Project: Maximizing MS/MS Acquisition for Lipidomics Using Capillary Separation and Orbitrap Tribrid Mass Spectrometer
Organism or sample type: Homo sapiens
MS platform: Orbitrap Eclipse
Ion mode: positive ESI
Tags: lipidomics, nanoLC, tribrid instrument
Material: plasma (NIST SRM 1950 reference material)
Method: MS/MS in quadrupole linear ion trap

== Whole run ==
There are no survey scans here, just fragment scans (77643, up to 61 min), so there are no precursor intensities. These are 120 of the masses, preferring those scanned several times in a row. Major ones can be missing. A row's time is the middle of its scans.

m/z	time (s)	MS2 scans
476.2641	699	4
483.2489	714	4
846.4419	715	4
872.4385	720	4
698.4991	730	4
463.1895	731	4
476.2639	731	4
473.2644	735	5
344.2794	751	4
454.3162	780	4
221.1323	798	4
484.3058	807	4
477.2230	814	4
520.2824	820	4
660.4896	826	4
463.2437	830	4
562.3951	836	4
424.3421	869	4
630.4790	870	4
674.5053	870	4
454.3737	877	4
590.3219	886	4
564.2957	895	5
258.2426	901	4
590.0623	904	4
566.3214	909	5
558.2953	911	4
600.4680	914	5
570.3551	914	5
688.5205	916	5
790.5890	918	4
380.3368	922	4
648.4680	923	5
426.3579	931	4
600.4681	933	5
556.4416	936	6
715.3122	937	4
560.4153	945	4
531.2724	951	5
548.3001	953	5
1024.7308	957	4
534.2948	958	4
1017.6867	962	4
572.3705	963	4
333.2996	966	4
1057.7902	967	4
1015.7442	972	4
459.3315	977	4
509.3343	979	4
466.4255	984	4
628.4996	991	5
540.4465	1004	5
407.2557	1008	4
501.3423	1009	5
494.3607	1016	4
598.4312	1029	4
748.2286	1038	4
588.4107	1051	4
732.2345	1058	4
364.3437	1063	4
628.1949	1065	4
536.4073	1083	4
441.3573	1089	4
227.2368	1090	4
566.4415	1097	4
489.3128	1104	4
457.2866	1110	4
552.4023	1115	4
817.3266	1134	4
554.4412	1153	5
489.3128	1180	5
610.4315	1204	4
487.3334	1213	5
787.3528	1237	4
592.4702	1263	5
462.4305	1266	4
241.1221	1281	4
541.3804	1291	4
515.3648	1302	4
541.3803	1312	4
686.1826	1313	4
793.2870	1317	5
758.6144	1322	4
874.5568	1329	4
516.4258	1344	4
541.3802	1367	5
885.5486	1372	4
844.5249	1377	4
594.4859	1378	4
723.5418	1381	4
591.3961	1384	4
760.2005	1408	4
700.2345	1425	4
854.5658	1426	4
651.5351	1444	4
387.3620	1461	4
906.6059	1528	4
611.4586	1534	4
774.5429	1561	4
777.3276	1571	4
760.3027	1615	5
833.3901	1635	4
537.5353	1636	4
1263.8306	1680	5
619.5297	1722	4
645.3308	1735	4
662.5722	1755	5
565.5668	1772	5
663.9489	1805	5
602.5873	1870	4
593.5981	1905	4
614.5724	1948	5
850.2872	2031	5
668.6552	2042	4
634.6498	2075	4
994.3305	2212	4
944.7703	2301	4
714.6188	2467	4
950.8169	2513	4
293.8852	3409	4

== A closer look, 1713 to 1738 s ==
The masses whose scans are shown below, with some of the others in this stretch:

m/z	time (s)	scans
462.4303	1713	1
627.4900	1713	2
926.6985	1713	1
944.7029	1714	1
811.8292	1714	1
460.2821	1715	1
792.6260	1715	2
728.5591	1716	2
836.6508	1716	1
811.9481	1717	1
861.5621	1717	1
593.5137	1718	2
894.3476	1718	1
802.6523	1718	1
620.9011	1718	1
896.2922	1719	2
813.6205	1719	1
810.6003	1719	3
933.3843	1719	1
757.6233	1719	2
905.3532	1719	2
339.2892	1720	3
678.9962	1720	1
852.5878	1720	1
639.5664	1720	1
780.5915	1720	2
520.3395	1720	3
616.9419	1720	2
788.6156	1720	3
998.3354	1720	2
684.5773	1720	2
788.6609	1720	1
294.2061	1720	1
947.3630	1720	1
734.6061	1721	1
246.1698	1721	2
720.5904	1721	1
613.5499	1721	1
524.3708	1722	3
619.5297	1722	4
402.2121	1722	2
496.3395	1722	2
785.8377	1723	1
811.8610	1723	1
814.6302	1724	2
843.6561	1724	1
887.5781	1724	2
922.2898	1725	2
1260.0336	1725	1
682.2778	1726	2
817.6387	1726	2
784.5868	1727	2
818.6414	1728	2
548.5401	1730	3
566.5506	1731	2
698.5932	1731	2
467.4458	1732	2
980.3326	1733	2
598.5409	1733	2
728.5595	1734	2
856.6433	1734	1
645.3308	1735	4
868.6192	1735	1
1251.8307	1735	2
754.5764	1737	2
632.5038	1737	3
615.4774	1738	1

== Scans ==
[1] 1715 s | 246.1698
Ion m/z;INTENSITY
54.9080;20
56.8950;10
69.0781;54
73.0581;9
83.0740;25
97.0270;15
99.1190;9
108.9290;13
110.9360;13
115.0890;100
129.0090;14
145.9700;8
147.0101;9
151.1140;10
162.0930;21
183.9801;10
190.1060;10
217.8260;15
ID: Best ion formula, uncertain: C12H24NO4+. Much of the strong signal is not assigned to this ion.

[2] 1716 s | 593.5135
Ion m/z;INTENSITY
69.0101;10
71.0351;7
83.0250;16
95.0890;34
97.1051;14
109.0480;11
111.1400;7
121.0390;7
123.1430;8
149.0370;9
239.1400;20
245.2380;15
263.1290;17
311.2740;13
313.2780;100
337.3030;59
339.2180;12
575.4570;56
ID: Best ion formula, uncertain: C37H69O5+. Much of the strong signal is not assigned to this ion.

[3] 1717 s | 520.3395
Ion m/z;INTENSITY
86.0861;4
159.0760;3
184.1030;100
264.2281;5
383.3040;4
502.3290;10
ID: The ion is C26H51NO7P+. This scan alone may not settle the call. Much of the strong signal is not assigned to this ion.

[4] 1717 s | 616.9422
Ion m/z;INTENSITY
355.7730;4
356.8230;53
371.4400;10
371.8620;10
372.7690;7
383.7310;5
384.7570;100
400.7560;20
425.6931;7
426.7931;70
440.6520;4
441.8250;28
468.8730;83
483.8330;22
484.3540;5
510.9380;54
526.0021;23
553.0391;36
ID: Likely inorganic or metal-containing ion. Estimated probability 0.65.

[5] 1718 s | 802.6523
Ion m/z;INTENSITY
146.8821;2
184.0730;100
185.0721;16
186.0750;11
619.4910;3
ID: Best ion formula, uncertain: C45H90N2O7P+. The selected precursor is its M+1 isotope peak. Estimated probability 0.74.

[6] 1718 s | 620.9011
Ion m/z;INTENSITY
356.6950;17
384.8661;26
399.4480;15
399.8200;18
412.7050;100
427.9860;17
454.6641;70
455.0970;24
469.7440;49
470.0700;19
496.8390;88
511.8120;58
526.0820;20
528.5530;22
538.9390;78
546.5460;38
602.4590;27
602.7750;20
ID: Likely inorganic or metal-containing ion. Estimated probability 0.65.

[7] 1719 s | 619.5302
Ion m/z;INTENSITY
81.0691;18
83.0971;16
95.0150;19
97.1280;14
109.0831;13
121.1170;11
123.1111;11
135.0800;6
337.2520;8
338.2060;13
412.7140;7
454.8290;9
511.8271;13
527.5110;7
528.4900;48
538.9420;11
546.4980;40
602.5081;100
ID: Best ion formula, uncertain: C39H71O5+. This ion alone may not settle the call.

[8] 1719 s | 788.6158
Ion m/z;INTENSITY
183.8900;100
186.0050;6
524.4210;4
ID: Best ion formula, uncertain: C44H87NO8P+. Much of the strong signal is not assigned to this ion.

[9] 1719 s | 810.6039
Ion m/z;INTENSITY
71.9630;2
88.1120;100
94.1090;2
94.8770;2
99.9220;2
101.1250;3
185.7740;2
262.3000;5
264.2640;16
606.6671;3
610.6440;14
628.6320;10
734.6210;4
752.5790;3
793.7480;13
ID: Best ion formula, uncertain: C46H85NO8P+. This scan alone may not settle the call. Estimated probability 0.64.
Annotated peaks:
88.1120 = C5H14N+

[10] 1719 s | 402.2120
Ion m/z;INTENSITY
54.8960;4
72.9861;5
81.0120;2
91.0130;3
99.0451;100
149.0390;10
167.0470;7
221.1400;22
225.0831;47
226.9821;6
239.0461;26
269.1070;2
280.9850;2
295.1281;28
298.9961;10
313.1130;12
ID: Likely siloxane background ion. This scan alone may not settle the call. Estimated probability 0.93.

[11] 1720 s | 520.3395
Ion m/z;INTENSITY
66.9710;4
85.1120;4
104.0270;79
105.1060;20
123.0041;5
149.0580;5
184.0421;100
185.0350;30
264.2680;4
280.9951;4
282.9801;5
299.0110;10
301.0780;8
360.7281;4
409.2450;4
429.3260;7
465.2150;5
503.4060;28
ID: The ion is C26H51NO7P+. This scan alone may not settle the call.

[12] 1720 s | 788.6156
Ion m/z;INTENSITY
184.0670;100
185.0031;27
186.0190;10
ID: The ion is C44H87NO8P+. Much of the strong signal is not assigned to this ion.

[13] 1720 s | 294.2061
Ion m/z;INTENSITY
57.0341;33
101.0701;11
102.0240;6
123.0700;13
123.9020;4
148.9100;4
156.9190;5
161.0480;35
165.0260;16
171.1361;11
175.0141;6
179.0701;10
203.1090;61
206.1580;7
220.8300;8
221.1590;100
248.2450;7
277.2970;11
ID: Best ion formula, uncertain: C17H28NO3+. Much of the strong signal is not assigned to this ion.

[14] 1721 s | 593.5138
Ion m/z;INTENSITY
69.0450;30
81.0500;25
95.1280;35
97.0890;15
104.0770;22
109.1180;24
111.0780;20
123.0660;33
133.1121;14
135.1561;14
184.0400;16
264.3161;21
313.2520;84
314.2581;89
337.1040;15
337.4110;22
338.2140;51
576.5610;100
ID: Best ion formula, uncertain: C37H69O5+. This ion alone may not settle the call. Much of the strong signal is not assigned to this ion.

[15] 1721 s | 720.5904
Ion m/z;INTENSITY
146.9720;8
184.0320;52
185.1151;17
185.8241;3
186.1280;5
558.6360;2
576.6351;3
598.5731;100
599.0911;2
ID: Best ion formula, uncertain: C40H83NO7P+. Estimated probability 0.90. Class: Glycerophospholipids. This scan alone may not settle the call.
Annotated peaks:
598.5731 = C37H76NO4+
186.1280 = C13H16N+

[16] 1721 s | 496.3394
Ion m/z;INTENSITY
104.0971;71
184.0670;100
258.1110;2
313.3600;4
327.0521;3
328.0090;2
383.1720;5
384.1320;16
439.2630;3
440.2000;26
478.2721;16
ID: Best ion formula, uncertain: C24H51NO7P+. Much of the strong signal is not assigned to this ion.

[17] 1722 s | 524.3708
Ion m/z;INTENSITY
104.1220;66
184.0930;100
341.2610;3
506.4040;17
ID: The ion is C26H55NO7P+. This scan alone may not settle the call.

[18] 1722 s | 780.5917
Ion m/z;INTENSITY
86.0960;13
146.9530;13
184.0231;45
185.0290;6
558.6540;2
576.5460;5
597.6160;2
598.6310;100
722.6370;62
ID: Best ion formula, uncertain: C45H83NO7P+. This scan alone may not settle the call.

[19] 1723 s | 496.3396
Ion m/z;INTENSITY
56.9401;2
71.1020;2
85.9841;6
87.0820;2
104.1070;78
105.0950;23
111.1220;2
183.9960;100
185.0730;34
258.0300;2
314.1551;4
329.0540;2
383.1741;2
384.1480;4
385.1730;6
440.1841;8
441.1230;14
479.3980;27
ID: Best ion formula, uncertain: C24H51NO7P+.

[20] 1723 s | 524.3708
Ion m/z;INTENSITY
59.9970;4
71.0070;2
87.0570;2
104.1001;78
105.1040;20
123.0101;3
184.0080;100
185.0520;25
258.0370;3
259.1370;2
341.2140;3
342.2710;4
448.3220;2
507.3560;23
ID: The ion is C26H55NO7P+. This scan alone may not settle the call.

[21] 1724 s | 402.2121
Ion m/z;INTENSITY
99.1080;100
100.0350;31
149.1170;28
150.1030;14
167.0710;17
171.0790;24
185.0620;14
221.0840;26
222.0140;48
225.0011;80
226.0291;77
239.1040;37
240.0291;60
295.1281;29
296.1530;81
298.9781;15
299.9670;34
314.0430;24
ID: Likely siloxane background ion. This scan alone may not settle the call. Estimated probability 0.93.

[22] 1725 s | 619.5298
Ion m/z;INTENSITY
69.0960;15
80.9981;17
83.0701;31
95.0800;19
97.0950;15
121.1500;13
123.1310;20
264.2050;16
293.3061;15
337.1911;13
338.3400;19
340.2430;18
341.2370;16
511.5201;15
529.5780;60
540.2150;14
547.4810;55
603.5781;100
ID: Not annotated.

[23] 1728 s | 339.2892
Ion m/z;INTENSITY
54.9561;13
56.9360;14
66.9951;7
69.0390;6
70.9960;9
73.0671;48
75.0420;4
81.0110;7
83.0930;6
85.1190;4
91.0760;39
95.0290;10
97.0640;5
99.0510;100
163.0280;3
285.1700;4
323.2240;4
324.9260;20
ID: Best ion formula, uncertain: C21H39O3+. This scan alone may not settle the call. Much of the strong signal is not assigned to this ion.

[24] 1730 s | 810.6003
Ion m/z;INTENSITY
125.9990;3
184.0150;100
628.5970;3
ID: Ion C46H85NO8P+, likely [M+H]+ of C46H84NO8P; structure open. Estimated probability 0.74.
Annotated peaks:
184.0150 = C7H7NO3P+

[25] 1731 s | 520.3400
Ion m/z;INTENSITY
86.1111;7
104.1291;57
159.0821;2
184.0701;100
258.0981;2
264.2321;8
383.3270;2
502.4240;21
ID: Best ion formula, uncertain: C26H51NO7P+.

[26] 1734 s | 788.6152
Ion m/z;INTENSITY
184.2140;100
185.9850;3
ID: Best ion formula, uncertain: C44H87NO8P+. Much of the strong signal is not assigned to this ion.

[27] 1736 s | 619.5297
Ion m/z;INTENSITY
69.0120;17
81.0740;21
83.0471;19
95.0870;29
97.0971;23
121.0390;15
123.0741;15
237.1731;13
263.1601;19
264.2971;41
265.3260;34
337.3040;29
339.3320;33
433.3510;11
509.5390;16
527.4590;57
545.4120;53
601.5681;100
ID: Best ion formula, uncertain: C39H71O5+. This scan alone may not settle the call. Much of the strong signal is not assigned to this ion.

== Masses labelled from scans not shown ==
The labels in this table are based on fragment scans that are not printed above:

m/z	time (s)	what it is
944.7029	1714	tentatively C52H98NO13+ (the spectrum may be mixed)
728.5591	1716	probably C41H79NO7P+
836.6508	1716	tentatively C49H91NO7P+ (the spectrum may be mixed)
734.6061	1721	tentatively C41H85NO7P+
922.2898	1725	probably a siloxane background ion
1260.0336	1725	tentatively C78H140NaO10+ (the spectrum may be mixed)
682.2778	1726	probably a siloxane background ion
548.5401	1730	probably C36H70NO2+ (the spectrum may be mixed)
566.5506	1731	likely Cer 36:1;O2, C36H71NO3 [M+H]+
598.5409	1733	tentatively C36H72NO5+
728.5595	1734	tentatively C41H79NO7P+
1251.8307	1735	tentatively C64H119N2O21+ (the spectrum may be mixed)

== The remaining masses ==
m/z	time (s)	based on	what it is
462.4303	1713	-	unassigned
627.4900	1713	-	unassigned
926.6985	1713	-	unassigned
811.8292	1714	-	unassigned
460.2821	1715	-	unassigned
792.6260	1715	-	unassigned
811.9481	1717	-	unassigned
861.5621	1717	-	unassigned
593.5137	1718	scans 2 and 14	tentatively C37H69O5+ (the spectrum may be mixed)
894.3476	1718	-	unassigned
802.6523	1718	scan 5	perhaps an isotope peak of C45H90N2O7P+
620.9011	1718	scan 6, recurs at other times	probably an inorganic or metal-containing ion (perhaps background, or a peak's tail)
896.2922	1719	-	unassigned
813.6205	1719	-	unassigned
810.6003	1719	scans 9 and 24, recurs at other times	probably C46H84NO8P [M+H]+ (perhaps background, or a peak's tail)
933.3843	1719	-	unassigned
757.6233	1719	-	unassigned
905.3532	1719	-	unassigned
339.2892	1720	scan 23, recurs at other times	tentatively C21H39O3+ (the spectrum may be mixed) (perhaps background, or a peak's tail)
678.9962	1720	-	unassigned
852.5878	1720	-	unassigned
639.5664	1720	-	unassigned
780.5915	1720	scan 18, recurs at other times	tentatively C45H83NO7P+ (perhaps background, or a peak's tail)
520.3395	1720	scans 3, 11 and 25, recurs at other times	probably C26H51NO7P+ (the spectrum may be mixed) (perhaps background, or a peak's tail)
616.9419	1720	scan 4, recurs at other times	probably an inorganic or metal-containing ion (perhaps background, or a peak's tail)
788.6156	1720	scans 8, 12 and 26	tentatively C44H87NO8P+ (the spectrum may be mixed)
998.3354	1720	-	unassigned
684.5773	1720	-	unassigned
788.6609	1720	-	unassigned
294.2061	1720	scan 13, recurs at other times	tentatively C17H28NO3+ (the spectrum may be mixed) (perhaps background, or a peak's tail)
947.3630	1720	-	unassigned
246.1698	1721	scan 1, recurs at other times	tentatively C12H24NO4+ (the spectrum may be mixed) (perhaps background, or a peak's tail)
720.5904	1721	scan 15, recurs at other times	tentatively C40H83NO7P+ (perhaps background, or a peak's tail)
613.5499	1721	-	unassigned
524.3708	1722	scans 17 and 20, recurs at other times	probably C26H55NO7P+ (perhaps background, or a peak's tail)
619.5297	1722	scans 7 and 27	tentatively C39H71O5+
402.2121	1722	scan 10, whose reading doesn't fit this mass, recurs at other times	unassigned (perhaps background, or a peak's tail)
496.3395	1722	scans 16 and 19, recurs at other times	tentatively C24H51NO7P+ (the spectrum may be mixed) (perhaps background, or a peak's tail)
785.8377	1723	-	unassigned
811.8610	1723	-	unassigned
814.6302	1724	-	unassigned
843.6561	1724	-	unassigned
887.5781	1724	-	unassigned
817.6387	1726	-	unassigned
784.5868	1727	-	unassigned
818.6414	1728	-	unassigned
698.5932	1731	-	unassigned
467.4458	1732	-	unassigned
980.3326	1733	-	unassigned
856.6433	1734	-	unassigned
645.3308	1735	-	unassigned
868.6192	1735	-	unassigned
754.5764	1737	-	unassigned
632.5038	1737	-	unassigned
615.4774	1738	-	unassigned